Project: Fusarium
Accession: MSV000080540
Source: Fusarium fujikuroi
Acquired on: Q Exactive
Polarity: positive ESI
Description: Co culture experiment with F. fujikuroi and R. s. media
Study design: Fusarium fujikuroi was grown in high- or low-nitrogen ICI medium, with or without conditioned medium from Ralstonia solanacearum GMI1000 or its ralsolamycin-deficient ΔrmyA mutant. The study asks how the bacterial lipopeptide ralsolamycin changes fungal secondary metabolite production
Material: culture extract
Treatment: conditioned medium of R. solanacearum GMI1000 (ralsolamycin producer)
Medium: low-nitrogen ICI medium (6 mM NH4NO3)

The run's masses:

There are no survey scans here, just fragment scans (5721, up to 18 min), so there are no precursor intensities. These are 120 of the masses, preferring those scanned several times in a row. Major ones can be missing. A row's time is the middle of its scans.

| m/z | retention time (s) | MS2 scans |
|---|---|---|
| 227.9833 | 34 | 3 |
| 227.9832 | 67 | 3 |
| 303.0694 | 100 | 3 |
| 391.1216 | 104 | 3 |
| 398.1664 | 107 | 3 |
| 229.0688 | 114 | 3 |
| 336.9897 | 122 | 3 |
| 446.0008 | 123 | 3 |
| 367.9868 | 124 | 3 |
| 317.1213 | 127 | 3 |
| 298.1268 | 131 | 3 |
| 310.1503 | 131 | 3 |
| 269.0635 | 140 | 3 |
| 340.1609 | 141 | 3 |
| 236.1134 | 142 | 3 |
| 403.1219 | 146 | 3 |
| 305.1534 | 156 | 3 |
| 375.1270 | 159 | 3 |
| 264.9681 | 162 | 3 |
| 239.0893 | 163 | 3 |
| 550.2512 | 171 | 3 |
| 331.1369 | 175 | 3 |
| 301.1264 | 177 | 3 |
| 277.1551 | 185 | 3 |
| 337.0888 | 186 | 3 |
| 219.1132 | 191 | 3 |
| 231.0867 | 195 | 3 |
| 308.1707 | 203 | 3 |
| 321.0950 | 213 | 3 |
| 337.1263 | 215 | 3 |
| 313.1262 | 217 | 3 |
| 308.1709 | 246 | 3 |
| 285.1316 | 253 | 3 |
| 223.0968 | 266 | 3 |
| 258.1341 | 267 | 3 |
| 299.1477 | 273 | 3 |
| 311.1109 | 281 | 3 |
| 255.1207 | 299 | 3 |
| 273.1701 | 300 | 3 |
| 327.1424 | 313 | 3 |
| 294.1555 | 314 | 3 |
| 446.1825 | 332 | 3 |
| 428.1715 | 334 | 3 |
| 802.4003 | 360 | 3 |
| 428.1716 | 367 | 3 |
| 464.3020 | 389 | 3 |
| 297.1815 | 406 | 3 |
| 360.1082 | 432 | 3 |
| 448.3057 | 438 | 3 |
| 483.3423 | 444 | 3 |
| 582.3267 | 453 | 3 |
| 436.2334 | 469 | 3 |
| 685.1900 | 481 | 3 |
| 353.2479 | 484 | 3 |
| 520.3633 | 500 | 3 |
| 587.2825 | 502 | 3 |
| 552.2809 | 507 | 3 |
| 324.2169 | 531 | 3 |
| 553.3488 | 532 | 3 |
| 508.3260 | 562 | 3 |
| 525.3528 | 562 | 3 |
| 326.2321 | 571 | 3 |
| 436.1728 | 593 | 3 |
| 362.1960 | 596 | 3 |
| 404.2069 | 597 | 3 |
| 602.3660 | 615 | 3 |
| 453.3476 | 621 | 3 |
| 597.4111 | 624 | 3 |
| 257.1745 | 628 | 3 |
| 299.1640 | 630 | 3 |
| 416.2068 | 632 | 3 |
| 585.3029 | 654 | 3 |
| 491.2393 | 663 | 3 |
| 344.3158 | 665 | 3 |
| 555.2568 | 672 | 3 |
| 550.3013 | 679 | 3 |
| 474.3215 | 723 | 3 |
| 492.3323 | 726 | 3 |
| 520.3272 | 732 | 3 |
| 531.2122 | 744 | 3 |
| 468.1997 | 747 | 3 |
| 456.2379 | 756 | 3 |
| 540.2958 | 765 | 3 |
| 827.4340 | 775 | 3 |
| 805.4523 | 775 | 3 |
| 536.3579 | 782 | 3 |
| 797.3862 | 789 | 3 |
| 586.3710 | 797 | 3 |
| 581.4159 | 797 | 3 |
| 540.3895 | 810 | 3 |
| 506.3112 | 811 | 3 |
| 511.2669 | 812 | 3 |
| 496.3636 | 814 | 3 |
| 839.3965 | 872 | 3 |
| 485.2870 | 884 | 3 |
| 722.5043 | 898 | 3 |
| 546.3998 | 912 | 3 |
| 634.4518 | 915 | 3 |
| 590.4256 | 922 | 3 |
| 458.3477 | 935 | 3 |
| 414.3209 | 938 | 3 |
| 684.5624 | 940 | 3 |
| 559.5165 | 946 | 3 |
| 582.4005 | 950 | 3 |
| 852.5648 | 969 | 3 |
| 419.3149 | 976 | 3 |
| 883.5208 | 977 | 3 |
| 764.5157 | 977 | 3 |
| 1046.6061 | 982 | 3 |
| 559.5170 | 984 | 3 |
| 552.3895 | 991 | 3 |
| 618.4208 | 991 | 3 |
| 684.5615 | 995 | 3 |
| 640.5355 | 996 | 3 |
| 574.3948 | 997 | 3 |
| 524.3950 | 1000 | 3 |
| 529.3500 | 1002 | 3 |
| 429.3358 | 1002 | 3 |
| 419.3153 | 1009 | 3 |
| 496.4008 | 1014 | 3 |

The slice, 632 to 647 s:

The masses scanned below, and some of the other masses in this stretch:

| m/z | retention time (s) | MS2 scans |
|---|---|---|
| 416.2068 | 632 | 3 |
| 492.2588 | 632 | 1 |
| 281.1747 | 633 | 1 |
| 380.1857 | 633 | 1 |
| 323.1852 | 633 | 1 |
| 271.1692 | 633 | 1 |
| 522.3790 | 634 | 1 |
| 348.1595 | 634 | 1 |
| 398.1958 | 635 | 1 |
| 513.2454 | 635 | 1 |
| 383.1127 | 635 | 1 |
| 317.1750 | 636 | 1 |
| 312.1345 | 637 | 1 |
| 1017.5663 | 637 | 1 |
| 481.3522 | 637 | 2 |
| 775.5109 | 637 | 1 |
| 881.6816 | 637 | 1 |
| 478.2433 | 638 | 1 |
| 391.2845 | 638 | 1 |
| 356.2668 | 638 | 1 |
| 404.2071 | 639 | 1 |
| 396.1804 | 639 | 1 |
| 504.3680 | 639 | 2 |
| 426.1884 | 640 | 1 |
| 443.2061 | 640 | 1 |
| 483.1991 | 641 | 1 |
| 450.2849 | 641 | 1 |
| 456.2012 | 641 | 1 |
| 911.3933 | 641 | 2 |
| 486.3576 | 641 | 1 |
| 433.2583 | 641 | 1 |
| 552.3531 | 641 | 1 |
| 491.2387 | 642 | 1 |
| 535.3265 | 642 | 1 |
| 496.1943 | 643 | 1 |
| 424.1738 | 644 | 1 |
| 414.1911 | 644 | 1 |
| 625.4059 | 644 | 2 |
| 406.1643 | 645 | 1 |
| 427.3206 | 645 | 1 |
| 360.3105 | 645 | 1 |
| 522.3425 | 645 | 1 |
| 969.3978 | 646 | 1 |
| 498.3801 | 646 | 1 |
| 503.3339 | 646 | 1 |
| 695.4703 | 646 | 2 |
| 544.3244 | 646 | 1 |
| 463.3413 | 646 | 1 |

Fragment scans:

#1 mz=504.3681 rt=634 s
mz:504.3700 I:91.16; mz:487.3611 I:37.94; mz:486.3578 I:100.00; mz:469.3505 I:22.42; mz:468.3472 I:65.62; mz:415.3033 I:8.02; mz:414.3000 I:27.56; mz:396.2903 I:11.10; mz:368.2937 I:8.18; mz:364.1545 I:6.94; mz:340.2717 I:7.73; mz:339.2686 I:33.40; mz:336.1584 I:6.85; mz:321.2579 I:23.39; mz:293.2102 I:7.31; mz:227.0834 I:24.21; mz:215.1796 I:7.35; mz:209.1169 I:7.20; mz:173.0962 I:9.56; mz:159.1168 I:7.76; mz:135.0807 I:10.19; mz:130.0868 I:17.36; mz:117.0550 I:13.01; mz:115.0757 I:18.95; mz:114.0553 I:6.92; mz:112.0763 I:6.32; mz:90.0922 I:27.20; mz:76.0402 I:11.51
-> Ion formula C30H50NO5+; adduct and structure open. Likely class: Steroids and steroid derivatives.
Annotated peaks: 504.3700: C30H50NO5+ precursor; 486.3578: C30H48NO4+ loss of H2O; 468.3472: C30H46NO3+ loss of 2 H2O; 414.3000: C26H40NO3+ loss of C4H10O2; 339.2686: C24H35O+; 215.1796: C16H23+; 209.1169: C12H17O3+; 173.0962: C12H13O+; 159.1168: C12H15+; 135.0807: C9H11O+; 130.0868: C6H12NO2+; 117.0550: C5H9O3+; 115.0757: C6H11O2+; 114.0553: C5H8NO2+; 112.0763: C6H10NO+; 90.0922: C4H12NO+; 76.0402: C2H6NO2+

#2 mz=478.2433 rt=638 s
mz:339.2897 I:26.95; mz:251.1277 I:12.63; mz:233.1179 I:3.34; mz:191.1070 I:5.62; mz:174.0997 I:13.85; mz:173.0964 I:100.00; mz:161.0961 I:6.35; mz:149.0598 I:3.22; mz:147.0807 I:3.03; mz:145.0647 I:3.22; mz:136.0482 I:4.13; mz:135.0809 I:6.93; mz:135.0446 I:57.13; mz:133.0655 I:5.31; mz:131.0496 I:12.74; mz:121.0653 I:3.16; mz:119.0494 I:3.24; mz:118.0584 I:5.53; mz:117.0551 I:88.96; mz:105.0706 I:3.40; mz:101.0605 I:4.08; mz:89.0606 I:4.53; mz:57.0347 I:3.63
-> Tentatively CC(=O)OCC(O)COc1ccc(C(C)(C)c2ccc(OCC(O)COC(C)=O)cc2)cc1 or a related isomer (C25H32O8, [M+NH4]+). Likely class: Benzene and substituted derivatives.
Possible structures for C25H32O8 [M+NH4]+ (probability): 26% CC(=O)OCC(O)COc1ccc(C(C)(C)c2ccc(OCC(O)COC(C)=O)cc2)cc1; 9% CC(=O)OCC(O)COc1ccc(C(C)(C)c2ccc(OCC(CO)OC(C)=O)cc2)cc1; 65% none of these
Annotated peaks: 251.1277: C14H19O4+; 191.1070: C12H15O2+; 173.0964: C12H13O+; 161.0961: C11H13O+; 135.0809: C9H11O+; 135.0446: C8H7O2+; 133.0655: C9H9O+; 131.0496: C9H7O+; 117.0551: C5H9O3+; 101.0605: C5H9O2+; 89.0606: C4H9O2+

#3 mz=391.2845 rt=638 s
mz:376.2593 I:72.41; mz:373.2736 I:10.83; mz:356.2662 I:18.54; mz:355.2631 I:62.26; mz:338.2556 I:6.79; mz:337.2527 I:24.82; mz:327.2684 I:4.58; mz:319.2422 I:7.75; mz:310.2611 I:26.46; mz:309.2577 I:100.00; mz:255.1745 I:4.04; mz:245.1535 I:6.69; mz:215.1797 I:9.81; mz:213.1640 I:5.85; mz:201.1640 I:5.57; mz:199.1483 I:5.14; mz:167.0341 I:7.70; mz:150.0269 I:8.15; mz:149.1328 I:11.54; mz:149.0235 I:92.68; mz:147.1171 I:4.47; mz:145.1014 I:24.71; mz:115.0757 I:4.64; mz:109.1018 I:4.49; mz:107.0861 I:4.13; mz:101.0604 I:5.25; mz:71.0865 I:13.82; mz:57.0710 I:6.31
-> [M+H]+ of C24H38O4; probably 12-Ketolithocholic acid, CC(CCC(=O)O)C1CCC2C3CCC4CC(O)CCC4(C)C3CC(=O)C12C or a near isomer. Likely class: Steroids and steroid derivatives.
Possible structures for C24H38O4 [M+H]+ (probability): 14% 12-Ketolithocholic acid, CC(CCC(=O)O)C1CCC2C3CCC4CC(O)CCC4(C)C3CC(=O)C12C; 12% 3beta-Hydroxy-11-oxo-5beta-cholan-24-oic Acid, CC(CCC(=O)O)C1CCC2C3CCC4CC(O)CCC4(C)C3C(=O)CC12C; 6% 3alpha,7beta-Dihydroxy-5beta-chol-22-en-24-oic Acid, CC(C=CC(=O)O)C1CCC2C3C(O)CC4CC(O)CCC4(C)C3CCC12C; 5% 7beta-Hydroxy-12-oxo-5beta-cholan-24-oic Acid, CC(CCC(=O)O)C1CCC2C3C(O)CC4CCCCC4(C)C3CC(=O)C12C; 63% none of these
Annotated peaks: 373.2736: C24H37O3+ loss of H2O; 355.2631: C24H35O2+ loss of 2 H2O; 337.2527: C24H33O+ loss of 3 H2O; 327.2684: C23H35O+ loss of CH2O2 + H2O; 319.2422: C24H31+; 309.2577: C23H33+; 245.1535: C16H21O2+; 215.1797: C16H23+; 213.1640: C16H21+; 201.1640: C15H21+; 199.1483: C15H19+; 167.0341: C8H7O4+; 149.1328: C11H17+; 149.0235: C8H5O3+; 147.1171: C11H15+; 145.1014: C11H13+; 115.0757: C6H11O2+; 109.1018: C8H13+; 107.0861: C8H11+; 101.0604: C5H9O2+; 71.0865: C5H11+; 57.0710: C4H9+

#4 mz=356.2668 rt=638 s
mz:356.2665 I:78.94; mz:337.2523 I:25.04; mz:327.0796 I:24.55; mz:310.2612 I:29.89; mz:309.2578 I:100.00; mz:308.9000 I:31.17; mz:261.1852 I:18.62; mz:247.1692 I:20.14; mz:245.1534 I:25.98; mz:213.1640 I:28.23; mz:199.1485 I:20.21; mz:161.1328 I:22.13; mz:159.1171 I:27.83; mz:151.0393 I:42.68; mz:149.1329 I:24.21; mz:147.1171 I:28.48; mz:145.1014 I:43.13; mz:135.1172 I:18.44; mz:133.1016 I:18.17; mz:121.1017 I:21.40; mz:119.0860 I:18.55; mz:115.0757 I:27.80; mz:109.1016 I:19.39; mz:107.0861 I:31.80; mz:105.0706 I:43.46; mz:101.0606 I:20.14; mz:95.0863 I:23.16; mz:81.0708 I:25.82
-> Tentative composition C24H35O2+. What was isolated is the M+1 isotope of that ion.

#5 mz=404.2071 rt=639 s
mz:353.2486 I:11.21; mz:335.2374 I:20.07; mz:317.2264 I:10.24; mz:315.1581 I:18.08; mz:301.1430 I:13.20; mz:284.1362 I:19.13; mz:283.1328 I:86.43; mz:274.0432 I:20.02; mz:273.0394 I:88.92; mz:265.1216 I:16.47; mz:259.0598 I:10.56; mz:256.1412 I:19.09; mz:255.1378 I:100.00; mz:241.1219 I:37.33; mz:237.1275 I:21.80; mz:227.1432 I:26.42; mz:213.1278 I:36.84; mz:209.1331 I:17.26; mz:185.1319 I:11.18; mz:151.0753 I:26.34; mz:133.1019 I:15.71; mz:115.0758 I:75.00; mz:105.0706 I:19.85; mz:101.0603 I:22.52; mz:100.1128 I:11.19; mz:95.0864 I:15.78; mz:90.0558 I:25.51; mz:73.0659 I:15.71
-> Tentative composition C22H30NO6+.
Annotated peaks: 301.1430: C18H21O4+; 283.1328: C18H19O3+; 259.0598: C14H11O5+; 255.1378: C17H19O2+; 241.1219: C16H17O2+; 237.1275: C17H17O+; 227.1432: C16H19O+; 213.1278: C15H17O+; 209.1331: C16H17+; 151.0753: C9H11O2+; 133.1019: C10H13+; 115.0758: C6H11O2+; 105.0706: C8H9+; 101.0603: C5H9O2+; 100.1128: C6H14N+; 95.0864: C7H11+; 90.0558: C3H8NO2+; 73.0659: C4H9O+

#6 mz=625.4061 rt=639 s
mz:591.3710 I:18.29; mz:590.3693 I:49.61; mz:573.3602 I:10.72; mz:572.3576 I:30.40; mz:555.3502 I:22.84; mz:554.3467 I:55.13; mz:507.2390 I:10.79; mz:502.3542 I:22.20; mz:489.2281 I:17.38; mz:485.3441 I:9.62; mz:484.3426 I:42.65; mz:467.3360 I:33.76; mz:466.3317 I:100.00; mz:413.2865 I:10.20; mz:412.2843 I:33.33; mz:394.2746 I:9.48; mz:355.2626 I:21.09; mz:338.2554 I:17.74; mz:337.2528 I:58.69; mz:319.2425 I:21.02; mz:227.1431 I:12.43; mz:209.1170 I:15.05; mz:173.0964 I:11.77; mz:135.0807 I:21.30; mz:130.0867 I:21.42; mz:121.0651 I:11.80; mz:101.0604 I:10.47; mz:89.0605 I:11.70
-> Ion C33H57N2O9+, likely [M+NH4]+ of C33H53NO9; structure open.
Annotated peaks: 590.3693: C33H52NO8+ loss of H2O + NH3; 572.3576: C33H50NO7+ loss of 2 H2O + NH3; 502.3542: C30H48NO5+; 484.3426: C30H46NO4+; 466.3317: C30H44NO3+; 412.2843: C23H40O6+•; 355.2626: C24H35O2+; 337.2528: C24H33O+; 319.2425: C24H31+; 227.1431: C16H19O+; 209.1170: C12H17O3+; 173.0964: C12H13O+; 135.0807: C9H11O+; 130.0867: C6H12NO2+; 121.0651: C8H9O+; 101.0604: C5H9O2+

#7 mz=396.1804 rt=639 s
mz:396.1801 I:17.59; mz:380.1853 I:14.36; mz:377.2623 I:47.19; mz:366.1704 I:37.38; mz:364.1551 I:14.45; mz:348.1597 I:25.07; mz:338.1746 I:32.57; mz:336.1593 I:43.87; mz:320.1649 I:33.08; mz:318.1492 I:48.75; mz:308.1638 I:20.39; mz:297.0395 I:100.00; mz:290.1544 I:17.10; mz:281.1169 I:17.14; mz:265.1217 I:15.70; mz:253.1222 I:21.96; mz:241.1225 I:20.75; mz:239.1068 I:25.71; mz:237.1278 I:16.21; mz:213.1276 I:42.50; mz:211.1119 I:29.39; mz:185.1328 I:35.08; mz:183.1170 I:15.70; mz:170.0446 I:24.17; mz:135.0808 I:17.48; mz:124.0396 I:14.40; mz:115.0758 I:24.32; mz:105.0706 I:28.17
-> Ion formula C23H26NO5+; adduct and structure open.
Annotated peaks: 396.1801: C23H26NO5+ precursor; 366.1704: C22H24NO4+ loss of CH2O; 364.1551: C22H22NO4+ loss of CH4O; 348.1597: C22H22NO3+ loss of CH4O2; 338.1746: C21H24NO3+ loss of C2H2O2; 336.1593: C21H22NO3+ loss of C2H4O2; 320.1649: C21H22NO2+ loss of C2H4O3; 318.1492: C21H20NO2+ loss of C2H6O3; 290.1544: C20H20NO+; 281.1169: C18H17O3+; 265.1217: C18H17O2+; 253.1222: C17H17O2+; 241.1225: C16H17O2+; 239.1068: C16H15O2+; 237.1278: C17H17O+; 213.1276: C15H17O+; 211.1119: C15H15O+; 185.1328: C14H17+; 183.1170: C14H15+; 170.0446: C7H8NO4+; 135.0808: C9H11O+; 124.0396: C6H6NO2+; 115.0758: C6H11O2+; 105.0706: C8H9+

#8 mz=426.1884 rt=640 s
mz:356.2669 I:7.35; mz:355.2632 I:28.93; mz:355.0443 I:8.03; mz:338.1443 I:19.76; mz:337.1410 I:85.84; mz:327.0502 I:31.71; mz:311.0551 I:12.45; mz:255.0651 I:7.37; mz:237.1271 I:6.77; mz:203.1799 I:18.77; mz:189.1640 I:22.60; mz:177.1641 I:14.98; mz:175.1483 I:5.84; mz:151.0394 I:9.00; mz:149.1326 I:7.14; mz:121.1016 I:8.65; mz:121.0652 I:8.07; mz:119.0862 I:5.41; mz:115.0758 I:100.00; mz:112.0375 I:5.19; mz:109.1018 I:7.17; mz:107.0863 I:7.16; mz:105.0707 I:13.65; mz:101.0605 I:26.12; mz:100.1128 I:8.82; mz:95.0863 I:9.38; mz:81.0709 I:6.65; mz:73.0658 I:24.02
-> Ion C22H29NNaO6+, likely [M+Na]+ of C22H29NO6; structure open. This scan alone may not settle the call.
Annotated peaks: 337.1410: C19H22NaO4+ loss of C3H7NO2; 311.0551: C15H12NaO6+; 255.0651: C15H11O4+; 237.1271: C17H17O+; 203.1799: C15H23+; 189.1640: C14H21+; 177.1641: C13H21+; 175.1483: C13H19+; 151.0394: C8H7O3+; 149.1326: C11H17+; 121.1016: C9H13+; 121.0652: C8H9O+; 119.0862: C9H11+; 115.0758: C6H11O2+; 112.0375: C3H7NNaO2+; 109.1018: C8H13+; 107.0863: C8H11+; 105.0707: C8H9+; 101.0605: C5H9O2+; 100.1128: C6H14N+; 95.0863: C7H11+; 81.0709: C6H9+; 73.0658: C4H9O+

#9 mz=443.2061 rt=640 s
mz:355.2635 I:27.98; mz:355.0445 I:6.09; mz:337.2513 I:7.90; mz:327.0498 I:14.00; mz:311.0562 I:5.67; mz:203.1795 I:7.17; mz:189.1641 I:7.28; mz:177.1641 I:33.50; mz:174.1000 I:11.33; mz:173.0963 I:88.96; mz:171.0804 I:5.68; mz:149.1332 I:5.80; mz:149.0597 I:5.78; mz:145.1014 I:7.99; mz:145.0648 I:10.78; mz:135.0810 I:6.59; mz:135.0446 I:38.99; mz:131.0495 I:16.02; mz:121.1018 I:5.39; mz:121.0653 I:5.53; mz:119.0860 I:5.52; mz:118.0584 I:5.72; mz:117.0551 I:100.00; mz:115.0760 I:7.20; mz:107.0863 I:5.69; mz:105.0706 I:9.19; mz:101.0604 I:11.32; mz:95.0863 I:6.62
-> Tentative composition C25H31O7+.
Annotated peaks: 203.1795: C15H23+; 189.1641: C14H21+; 177.1641: C13H21+; 173.0963: C12H13O+; 171.0804: C12H11O+; 149.1332: C11H17+; 149.0597: C9H9O2+; 145.1014: C11H13+; 145.0648: C10H9O+; 135.0810: C9H11O+; 135.0446: C8H7O2+; 131.0495: C9H7O+; 121.1018: C9H13+; 121.0653: C8H9O+; 119.0860: C9H11+; 117.0551: C5H9O3+; 115.0760: C6H11O2+; 107.0863: C8H11+; 105.0706: C8H9+; 101.0604: C5H9O2+; 95.0863: C7H11+

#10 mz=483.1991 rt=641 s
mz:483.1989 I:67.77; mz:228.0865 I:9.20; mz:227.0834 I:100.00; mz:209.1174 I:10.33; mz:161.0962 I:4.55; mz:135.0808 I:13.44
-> Appears at about the same time as scan 2, and the two masses fit one molecule, C25H32O8, as [M+NH4]+ there and [M+Na]+ here. Tentatively CC(=O)OCC(O)COc1ccc(C(C)(C)c2ccc(OCC(O)COC(C)=O)cc2)cc1 or a related isomer (C25H32O8, [M+Na]+). Likely class: Benzene and substituted derivatives. This ion alone may not settle the call.
Annotated peaks: 483.1989: C25H32NaO8+ precursor; 209.1174: C12H17O3+; 161.0962: C11H13O+; 135.0808: C9H11O+

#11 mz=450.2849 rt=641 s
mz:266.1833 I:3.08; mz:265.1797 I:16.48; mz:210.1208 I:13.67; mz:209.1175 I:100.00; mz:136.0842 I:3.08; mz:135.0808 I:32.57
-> Ion C25H40NO6+, likely [M+NH4]+ of C25H36O6; structure open. Likely class: Benzene and substituted derivatives.
Possible structures for C25H36O6 [M+NH4]+ (probability): 46% CCCCOCC(O)COc1ccc(C(C)(C)c2ccc(OCC(O)CO)cc2)cc1; 54% none of these
Annotated peaks: 265.1797: C16H25O3+; 209.1175: C12H17O3+; 135.0808: C9H11O+

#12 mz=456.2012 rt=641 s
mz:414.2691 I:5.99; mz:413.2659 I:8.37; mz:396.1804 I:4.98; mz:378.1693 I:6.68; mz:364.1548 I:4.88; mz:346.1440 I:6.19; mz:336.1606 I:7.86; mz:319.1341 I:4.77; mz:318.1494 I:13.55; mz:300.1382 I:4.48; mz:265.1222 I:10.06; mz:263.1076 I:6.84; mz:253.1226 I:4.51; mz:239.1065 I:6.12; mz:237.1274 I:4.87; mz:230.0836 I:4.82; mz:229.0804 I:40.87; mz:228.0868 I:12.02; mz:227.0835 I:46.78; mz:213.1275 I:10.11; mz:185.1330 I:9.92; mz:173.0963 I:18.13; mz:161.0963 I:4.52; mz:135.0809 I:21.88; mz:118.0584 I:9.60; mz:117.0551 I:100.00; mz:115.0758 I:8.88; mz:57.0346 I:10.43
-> Ion C25H30NO7+, likely [M+H]+ of C25H29NO7; structure open. This scan alone may not settle the call.
Annotated peaks: 396.1804: C23H26NO5+ loss of C2H4O2; 378.1693: C23H24NO4+ loss of C2H6O3; 364.1548: C22H22NO4+ loss of C3H8O3; 346.1440: C22H20NO3+; 336.1606: C21H22NO3+; 319.1341: C21H19O3+; 318.1494: C21H20NO2+; 265.1222: C18H17O2+; 263.1076: C18H15O2+; 253.1226: C17H17O2+; 239.1065: C16H15O2+; 237.1274: C17H17O+; 213.1275: C15H17O+; 185.1330: C14H17+; 173.0963: C12H13O+; 161.0963: C11H13O+; 135.0809: C9H11O+; 117.0551: C5H9O3+; 115.0758: C6H11O2+; 57.0346: C3H5O+

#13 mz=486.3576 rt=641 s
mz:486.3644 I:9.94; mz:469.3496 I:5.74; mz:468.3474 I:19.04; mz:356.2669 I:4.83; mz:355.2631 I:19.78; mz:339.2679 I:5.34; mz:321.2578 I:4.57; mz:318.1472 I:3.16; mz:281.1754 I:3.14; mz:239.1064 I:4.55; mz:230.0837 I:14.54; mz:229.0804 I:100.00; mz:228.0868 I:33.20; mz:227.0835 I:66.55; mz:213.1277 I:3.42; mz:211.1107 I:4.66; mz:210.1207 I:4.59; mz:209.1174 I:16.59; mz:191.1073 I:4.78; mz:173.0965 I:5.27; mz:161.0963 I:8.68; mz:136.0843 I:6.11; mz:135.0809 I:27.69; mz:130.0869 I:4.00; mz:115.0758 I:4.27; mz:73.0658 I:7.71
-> Ion formula C30H48NO4+; adduct and structure open. This ion alone may not settle the call.

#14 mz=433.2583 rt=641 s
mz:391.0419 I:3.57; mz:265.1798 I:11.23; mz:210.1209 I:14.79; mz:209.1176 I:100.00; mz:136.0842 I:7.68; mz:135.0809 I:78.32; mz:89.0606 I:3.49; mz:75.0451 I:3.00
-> Elutes with scan 11, and the two masses fit one molecule, C25H36O6, as [M+NH4]+ there and [M+H]+ here. Tentatively CCCCOCC(O)COc1ccc(C(C)(C)c2ccc(OCC(O)CO)cc2)cc1 (C25H36O6, [M+H]+). Likely class: Benzene and substituted derivatives.
Possible structures for C25H36O6 [M+H]+ (probability): 51% CCCCOCC(O)COc1ccc(C(C)(C)c2ccc(OCC(O)CO)cc2)cc1; 3% CC(C)COCC(O)COc1ccc(C(C)(C)c2ccc(OCC(O)CO)cc2)cc1 (in silico); 46% none of these
Annotated peaks: 265.1798: C16H25O3+; 209.1176: C12H17O3+; 135.0809: C9H11O+

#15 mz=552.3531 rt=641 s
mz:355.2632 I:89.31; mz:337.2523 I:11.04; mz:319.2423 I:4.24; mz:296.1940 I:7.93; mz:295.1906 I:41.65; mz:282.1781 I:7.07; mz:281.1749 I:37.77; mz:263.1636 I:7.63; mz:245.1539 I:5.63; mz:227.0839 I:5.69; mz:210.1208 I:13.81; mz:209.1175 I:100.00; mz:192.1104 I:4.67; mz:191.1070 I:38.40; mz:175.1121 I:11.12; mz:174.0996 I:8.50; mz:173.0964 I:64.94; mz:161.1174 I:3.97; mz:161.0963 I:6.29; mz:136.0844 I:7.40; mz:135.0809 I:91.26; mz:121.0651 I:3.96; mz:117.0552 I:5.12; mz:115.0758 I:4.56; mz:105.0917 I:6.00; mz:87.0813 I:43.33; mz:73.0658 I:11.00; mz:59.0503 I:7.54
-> Ion formula C30H50NO8+; adduct and structure open. This ion alone may not settle the call.
Annotated peaks: 355.2632: C24H35O2+; 295.1906: C17H27O4+; 281.1749: C16H25O4+; 263.1636: C16H23O3+; 245.1539: C16H21O2+; 209.1175: C12H17O3+; 191.1070: C12H15O2+; 175.1121: C12H15O+; 173.0964: C12H13O+; 161.0963: C11H13O+; 135.0809: C9H11O+; 117.0552: C5H9O3+; 115.0758: C6H11O2+; 105.0917: C5H13O2+; 87.0813: C5H11O+; 73.0658: C4H9O+; 59.0503: C3H7O+

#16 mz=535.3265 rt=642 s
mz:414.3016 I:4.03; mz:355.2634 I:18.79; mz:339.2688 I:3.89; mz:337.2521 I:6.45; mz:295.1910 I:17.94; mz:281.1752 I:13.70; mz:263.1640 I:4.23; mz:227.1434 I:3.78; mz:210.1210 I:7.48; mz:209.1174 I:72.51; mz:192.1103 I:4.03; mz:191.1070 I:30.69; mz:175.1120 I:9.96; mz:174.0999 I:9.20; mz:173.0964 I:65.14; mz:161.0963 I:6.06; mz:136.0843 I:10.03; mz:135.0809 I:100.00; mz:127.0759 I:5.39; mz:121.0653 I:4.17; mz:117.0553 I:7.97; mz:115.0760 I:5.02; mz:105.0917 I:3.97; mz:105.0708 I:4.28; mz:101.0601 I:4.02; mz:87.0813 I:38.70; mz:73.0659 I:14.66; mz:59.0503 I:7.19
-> Ion C30H47O8+, likely [M+H]+ of C30H46O8; structure open. Likely class: Benzene and substituted derivatives.
Annotated peaks: 355.2634: C24H35O2+; 337.2521: C24H33O+; 295.1910: C17H27O4+; 281.1752: C16H25O4+; 263.1640: C16H23O3+; 209.1174: C12H17O3+; 191.1070: C12H15O2+; 175.1120: C12H15O+; 173.0964: C12H13O+; 161.0963: C11H13O+; 135.0809: C9H11O+; 127.0759: C7H11O2+; 121.0653: C8H9O+; 117.0553: C5H9O3+; 115.0760: C6H11O2+; 105.0708: C8H9+; 101.0601: C5H9O2+; 87.0813: C5H11O+; 73.0659: C4H9O+

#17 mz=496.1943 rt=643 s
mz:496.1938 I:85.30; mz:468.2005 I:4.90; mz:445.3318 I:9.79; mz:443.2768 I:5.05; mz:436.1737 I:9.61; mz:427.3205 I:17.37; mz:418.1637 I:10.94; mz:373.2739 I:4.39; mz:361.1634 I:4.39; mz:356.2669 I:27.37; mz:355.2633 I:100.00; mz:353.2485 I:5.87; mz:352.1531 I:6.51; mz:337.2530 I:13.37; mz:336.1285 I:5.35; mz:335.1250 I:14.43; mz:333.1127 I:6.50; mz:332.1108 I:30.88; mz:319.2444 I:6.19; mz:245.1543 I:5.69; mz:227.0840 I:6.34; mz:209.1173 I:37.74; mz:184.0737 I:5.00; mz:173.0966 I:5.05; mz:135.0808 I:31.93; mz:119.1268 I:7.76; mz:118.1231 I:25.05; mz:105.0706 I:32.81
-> Ion C25H31NNaO8+, likely [M+Na]+ of C25H31NO8; structure open. This scan alone may not settle the call.
Annotated peaks: 496.1938: C25H31NNaO8+ precursor; 468.2005: C24H31NNaO7+ loss of CO; 436.1737: C23H27NNaO6+ loss of C2H4O2; 418.1637: C23H25NNaO5+ loss of C2H6O3; 361.1634: C18H26NaO6+; 352.1531: C19H23NNaO4+; 335.1250: C19H20NaO4+; 332.1108: C15H19NNaO6+; 245.1543: C16H21O2+; 209.1173: C12H17O3+; 173.0966: C12H13O+; 135.0808: C9H11O+; 118.1231: C6H16NO+; 105.0706: C8H9+

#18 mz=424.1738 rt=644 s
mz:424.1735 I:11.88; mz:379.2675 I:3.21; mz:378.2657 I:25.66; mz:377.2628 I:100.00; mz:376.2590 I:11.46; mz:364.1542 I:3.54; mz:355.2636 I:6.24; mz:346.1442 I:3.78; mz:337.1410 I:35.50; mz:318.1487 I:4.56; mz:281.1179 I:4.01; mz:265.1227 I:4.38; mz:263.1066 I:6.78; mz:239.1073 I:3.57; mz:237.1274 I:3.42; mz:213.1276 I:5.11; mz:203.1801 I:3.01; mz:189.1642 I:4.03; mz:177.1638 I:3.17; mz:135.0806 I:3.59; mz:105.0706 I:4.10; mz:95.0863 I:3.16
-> Tentative composition C24H26NO6+. This ion alone may not settle the call. Much of the strong signal is not assigned to this ion.

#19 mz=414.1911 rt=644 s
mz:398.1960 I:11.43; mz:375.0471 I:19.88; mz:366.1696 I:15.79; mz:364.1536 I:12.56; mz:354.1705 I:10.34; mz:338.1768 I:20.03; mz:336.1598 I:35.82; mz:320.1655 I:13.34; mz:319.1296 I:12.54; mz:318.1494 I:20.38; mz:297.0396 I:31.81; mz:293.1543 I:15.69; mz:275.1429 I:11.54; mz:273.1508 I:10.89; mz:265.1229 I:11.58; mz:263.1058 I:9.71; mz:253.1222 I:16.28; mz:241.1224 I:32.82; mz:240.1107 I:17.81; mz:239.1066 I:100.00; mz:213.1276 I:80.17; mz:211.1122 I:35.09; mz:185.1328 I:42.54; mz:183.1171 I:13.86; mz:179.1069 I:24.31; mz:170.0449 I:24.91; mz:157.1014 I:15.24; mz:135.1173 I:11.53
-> Ion C23H28NO6+, likely [M+H]+ of C23H27NO6; structure open.
Annotated peaks: 366.1696: C22H24NO4+ loss of CH4O2; 364.1536: C22H22NO4+; 354.1705: C21H24NO4+ loss of C2H4O2; 338.1768: C21H24NO3+ loss of C2H4O3; 336.1598: C21H22NO3+ loss of C2H6O3; 320.1655: C21H22NO2+ loss of C2H6O4; 318.1494: C21H20NO2+; 293.1543: C20H21O2+; 275.1429: C20H19O+; 273.1508: C20H19N+•; 265.1229: C18H17O2+; 253.1222: C17H17O2+; 241.1224: C16H17O2+; 239.1066: C16H15O2+; 213.1276: C15H17O+; 211.1122: C15H15O+; 185.1328: C14H17+; 183.1171: C14H15+; 179.1069: C11H15O2+; 170.0449: C7H8NO4+; 157.1014: C12H13+; 135.1173: C10H15+

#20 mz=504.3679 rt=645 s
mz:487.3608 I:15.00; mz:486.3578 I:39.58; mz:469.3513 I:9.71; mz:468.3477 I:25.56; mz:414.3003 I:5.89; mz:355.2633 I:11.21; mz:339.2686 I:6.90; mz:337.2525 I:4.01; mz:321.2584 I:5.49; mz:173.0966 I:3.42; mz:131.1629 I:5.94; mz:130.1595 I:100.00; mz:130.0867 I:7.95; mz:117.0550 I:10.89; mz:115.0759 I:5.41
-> Ion formula C30H50NO5+; adduct and structure open.
Annotated peaks: 486.3578: C30H48NO4+ loss of H2O; 468.3477: C30H46NO3+ loss of 2 H2O; 414.3003: C26H40NO3+ loss of C4H10O2; 355.2633: C24H35O2+; 339.2686: C24H35O+; 130.1595: C8H20N+; 130.0867: C6H12NO2+; 117.0550: C5H9O3+; 115.0759: C6H11O2+

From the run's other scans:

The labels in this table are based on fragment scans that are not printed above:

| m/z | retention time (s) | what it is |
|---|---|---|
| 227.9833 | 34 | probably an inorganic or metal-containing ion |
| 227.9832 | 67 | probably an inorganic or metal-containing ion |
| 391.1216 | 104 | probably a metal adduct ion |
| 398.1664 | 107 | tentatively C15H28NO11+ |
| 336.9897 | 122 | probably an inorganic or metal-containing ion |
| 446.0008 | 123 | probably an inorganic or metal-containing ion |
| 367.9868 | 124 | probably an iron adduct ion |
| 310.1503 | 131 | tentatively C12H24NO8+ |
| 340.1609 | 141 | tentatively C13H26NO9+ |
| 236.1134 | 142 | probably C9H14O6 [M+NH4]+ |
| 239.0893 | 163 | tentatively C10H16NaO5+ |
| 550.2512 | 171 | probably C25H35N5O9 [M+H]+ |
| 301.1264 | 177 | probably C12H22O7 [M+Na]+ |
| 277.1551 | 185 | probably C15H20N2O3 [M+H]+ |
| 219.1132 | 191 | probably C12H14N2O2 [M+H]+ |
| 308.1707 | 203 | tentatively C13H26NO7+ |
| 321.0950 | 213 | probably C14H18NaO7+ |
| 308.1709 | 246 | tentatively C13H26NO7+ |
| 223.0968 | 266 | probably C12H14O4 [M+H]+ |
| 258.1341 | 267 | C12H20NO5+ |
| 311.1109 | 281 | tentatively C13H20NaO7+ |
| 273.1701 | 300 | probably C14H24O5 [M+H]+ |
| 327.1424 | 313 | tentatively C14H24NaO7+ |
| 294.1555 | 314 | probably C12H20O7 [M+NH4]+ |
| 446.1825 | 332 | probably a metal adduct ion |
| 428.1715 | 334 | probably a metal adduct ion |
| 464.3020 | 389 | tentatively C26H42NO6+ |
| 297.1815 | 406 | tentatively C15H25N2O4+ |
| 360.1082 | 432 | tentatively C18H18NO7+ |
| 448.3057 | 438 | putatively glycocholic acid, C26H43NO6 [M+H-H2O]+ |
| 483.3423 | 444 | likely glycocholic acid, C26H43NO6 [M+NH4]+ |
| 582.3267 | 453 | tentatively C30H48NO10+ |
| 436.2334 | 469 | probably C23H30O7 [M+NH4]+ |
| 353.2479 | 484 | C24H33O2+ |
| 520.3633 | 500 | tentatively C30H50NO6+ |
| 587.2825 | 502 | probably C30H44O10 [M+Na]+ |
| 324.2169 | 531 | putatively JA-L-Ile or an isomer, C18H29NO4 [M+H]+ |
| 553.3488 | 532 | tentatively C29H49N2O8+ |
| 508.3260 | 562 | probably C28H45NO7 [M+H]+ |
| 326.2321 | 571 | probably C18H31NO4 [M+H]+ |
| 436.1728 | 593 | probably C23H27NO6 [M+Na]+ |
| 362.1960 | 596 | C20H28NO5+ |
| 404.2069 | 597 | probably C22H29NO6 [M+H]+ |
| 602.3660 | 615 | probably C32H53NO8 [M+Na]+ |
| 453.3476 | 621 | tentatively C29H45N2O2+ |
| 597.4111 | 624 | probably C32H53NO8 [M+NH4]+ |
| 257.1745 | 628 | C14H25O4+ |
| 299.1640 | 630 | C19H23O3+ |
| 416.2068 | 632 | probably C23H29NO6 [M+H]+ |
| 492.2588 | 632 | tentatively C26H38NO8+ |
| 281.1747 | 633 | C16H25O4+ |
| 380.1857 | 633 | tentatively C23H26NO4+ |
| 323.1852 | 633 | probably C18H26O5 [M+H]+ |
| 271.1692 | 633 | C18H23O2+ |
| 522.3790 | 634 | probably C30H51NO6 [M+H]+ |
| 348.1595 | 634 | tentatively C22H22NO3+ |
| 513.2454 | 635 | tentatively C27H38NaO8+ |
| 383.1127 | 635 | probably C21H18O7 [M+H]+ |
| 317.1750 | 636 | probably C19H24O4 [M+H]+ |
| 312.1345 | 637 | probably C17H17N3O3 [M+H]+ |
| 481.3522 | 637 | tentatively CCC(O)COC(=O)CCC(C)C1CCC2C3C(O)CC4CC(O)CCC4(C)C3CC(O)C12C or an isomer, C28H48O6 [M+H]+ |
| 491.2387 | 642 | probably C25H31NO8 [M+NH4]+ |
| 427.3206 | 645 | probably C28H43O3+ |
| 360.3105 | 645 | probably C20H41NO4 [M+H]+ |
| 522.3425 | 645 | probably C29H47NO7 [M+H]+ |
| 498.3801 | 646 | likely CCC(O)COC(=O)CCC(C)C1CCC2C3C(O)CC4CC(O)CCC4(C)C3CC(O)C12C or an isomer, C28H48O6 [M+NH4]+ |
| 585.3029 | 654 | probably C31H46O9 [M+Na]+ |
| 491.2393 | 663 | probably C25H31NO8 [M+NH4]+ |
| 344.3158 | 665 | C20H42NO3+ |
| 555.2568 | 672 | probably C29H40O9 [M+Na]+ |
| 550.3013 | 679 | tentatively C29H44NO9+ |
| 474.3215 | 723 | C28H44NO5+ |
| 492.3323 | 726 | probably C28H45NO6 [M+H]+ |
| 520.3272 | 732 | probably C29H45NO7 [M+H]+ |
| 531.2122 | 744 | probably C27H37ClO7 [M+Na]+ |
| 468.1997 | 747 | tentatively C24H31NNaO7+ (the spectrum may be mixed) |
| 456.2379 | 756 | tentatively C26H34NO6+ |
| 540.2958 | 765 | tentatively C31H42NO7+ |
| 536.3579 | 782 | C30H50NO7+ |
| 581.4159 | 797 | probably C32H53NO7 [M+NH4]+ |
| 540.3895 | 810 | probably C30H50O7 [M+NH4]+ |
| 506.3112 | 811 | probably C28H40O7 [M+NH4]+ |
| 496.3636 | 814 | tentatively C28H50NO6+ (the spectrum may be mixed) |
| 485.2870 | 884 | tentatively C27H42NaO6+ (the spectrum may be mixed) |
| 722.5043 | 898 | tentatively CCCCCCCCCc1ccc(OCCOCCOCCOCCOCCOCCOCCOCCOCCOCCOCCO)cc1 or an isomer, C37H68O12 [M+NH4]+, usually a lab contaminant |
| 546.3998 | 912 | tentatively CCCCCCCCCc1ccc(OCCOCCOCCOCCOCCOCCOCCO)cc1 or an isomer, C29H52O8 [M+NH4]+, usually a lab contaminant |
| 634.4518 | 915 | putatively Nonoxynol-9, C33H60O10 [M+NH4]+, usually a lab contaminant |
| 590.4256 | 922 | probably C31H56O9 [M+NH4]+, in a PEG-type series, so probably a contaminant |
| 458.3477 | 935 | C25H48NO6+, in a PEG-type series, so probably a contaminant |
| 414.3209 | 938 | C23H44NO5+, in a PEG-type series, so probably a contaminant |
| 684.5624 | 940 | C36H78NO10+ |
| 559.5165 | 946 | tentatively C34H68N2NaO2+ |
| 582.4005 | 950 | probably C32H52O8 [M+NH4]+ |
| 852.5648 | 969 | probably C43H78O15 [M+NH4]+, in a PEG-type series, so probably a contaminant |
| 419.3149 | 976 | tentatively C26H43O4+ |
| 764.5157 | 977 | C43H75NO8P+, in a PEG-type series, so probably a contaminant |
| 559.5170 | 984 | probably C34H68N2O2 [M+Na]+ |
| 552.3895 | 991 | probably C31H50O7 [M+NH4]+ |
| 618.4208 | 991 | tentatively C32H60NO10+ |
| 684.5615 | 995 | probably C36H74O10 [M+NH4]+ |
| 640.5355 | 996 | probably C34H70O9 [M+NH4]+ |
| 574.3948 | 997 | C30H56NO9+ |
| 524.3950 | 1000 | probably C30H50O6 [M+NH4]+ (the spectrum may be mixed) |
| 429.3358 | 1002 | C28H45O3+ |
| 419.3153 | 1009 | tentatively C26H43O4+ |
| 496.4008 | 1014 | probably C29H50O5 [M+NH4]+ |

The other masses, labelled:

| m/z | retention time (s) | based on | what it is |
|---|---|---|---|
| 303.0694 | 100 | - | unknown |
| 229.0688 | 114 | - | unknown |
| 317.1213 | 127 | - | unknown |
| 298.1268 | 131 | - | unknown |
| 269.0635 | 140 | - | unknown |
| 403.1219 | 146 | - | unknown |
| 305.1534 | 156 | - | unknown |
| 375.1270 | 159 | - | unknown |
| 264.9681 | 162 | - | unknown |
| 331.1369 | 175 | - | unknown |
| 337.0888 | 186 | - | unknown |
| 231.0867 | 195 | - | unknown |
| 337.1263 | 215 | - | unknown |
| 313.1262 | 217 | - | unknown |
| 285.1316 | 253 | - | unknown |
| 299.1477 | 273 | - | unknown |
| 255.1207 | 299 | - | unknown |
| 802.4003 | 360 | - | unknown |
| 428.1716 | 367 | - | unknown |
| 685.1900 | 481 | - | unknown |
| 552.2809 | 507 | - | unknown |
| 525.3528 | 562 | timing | probably [M+NH4]+ of the molecule that gives 508.3260 (C28H45NO7) |
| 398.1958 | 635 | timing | probably [M+H-H2O]+ of the molecule that gives 416.2068 (C23H29NO6) |
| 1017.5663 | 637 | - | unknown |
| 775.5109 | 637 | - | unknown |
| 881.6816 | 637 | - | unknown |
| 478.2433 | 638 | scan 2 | tentatively CC(=O)OCC(O)COc1ccc(C(C)(C)c2ccc(OCC(O)COC(C)=O)cc2)cc1 or an isomer, C25H32O8 [M+NH4]+, usually a lab contaminant |
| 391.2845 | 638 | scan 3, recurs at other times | likely 12-Ketolithocholic acid or an isomer, C24H38O4 [M+H]+ (perhaps background, or a peak's tail) |
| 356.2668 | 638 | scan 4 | perhaps an isotope peak of C24H35O2+ |
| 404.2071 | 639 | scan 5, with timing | probably [M+H]+ of the molecule that gives 426.1884 (C22H29NO6) |
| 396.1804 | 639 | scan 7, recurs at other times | C23H26NO5+ (perhaps background, or a peak's tail) |
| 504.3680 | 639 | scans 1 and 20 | C30H50NO5+ |
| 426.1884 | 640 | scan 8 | probably C22H29NO6 [M+Na]+ |
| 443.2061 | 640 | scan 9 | tentatively C25H31O7+ |
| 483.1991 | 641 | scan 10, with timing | probably [M+Na]+ of the molecule that gives 478.2433 (C25H32O8), usually a lab contaminant |
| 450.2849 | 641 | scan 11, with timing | probably [M+NH4]+ of the molecule that gives 433.2583 (C25H36O6) |
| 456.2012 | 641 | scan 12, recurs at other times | probably C25H29NO7 [M+H]+ (perhaps background, or a peak's tail) |
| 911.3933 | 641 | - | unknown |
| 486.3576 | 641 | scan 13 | probably C30H48NO4+ |
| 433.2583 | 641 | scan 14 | tentatively CCCCOCC(O)COc1ccc(C(C)(C)c2ccc(OCC(O)CO)cc2)cc1, C25H36O6 [M+H]+ |
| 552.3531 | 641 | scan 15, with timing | probably [M+NH4]+ of the molecule that gives 535.3265 (C30H46O8) |
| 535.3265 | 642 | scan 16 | probably C30H46O8 [M+H]+ |
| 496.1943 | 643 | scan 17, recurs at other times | probably C25H31NO8 [M+Na]+ (perhaps background, or a peak's tail) |
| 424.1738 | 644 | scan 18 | tentatively C24H26NO6+ (the spectrum may be mixed) |
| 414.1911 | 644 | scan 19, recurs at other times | probably C23H27NO6 [M+H]+ (perhaps background, or a peak's tail) |
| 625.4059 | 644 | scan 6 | probably C33H53NO9 [M+NH4]+ |
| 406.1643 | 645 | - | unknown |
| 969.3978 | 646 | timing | probably [2M+Na]+ of the molecule that gives 491.2387 (C25H31NO8) |
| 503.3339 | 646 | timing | probably [M+Na]+ of the molecule that gives 498.3801 (C28H48O6) |
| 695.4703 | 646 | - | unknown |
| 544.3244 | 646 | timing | probably [M+Na]+ of the molecule that gives 522.3425 (C29H47NO7) |
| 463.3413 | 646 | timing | probably [M+H-H2O]+ of the molecule that gives 498.3801 (C28H48O6) |
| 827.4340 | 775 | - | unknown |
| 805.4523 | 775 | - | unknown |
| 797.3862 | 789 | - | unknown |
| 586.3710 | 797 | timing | probably [M+Na]+ of the molecule that gives 581.4159 (C32H53NO7) |
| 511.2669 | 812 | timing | probably [M+Na]+ of the molecule that gives 506.3112 (C28H40O7) |
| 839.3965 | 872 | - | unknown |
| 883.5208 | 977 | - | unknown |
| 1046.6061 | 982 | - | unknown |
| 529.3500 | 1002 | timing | probably [M+Na]+ of the molecule that gives 524.3950 (C30H50O6) |

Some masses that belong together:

- At 562 s, 2 masses probably come from one molecule, C28H45NO7: 508.3260 [M+H]+ and 525.3528 [M+NH4]+.
- At 632 s, 2 masses probably come from one molecule, C23H29NO6: 416.2068 [M+H]+ and 398.1958 [M+H-H2O]+.
- At 638 s, 2 masses probably come from one molecule, tentatively CC(=O)OCC(O)COc1ccc(C(C)(C)c2ccc(OCC(O)COC(C)=O)cc2)cc1 or an isomer (C25H32O8), usually a lab contaminant: 478.2433 [M+NH4]+ and 483.1991 [M+Na]+.
- At 640 s, 2 masses probably come from one molecule, C22H29NO6: 426.1884 [M+Na]+ and 404.2071 [M+H]+.
- At 641 s, 2 masses probably come from one molecule, tentatively CCCCOCC(O)COc1ccc(C(C)(C)c2ccc(OCC(O)CO)cc2)cc1 (C25H36O6): 433.2583 [M+H]+ and 450.2849 [M+NH4]+.
- At 642 s, 2 masses probably come from one molecule, C25H31NO8: 491.2387 [M+NH4]+ and 969.3978 [2M+Na]+.
- At 642 s, 2 masses probably come from one molecule, C30H46O8: 535.3265 [M+H]+ and 552.3531 [M+NH4]+.
- At 645 s, 2 masses probably come from one molecule, C29H47NO7: 522.3425 [M+H]+ and 544.3244 [M+Na]+.
- At 646 s, 3 masses probably come from one molecule, likely CCC(O)COC(=O)CCC(C)C1CCC2C3C(O)CC4CC(O)CCC4(C)C3CC(O)C12C or an isomer (C28H48O6): 498.3801 [M+NH4]+, 503.3339 [M+Na]+ and 463.3413 [M+H-H2O]+.
- At 797 s, 2 masses probably come from one molecule, C32H53NO7: 581.4159 [M+NH4]+ and 586.3710 [M+Na]+.
- At 811 s, 2 masses probably come from one molecule, C28H40O7: 506.3112 [M+NH4]+ and 511.2669 [M+Na]+.
- At 1000 s, 2 masses probably come from one molecule, C30H50O6: 524.3950 [M+NH4]+ and 529.3500 [M+Na]+.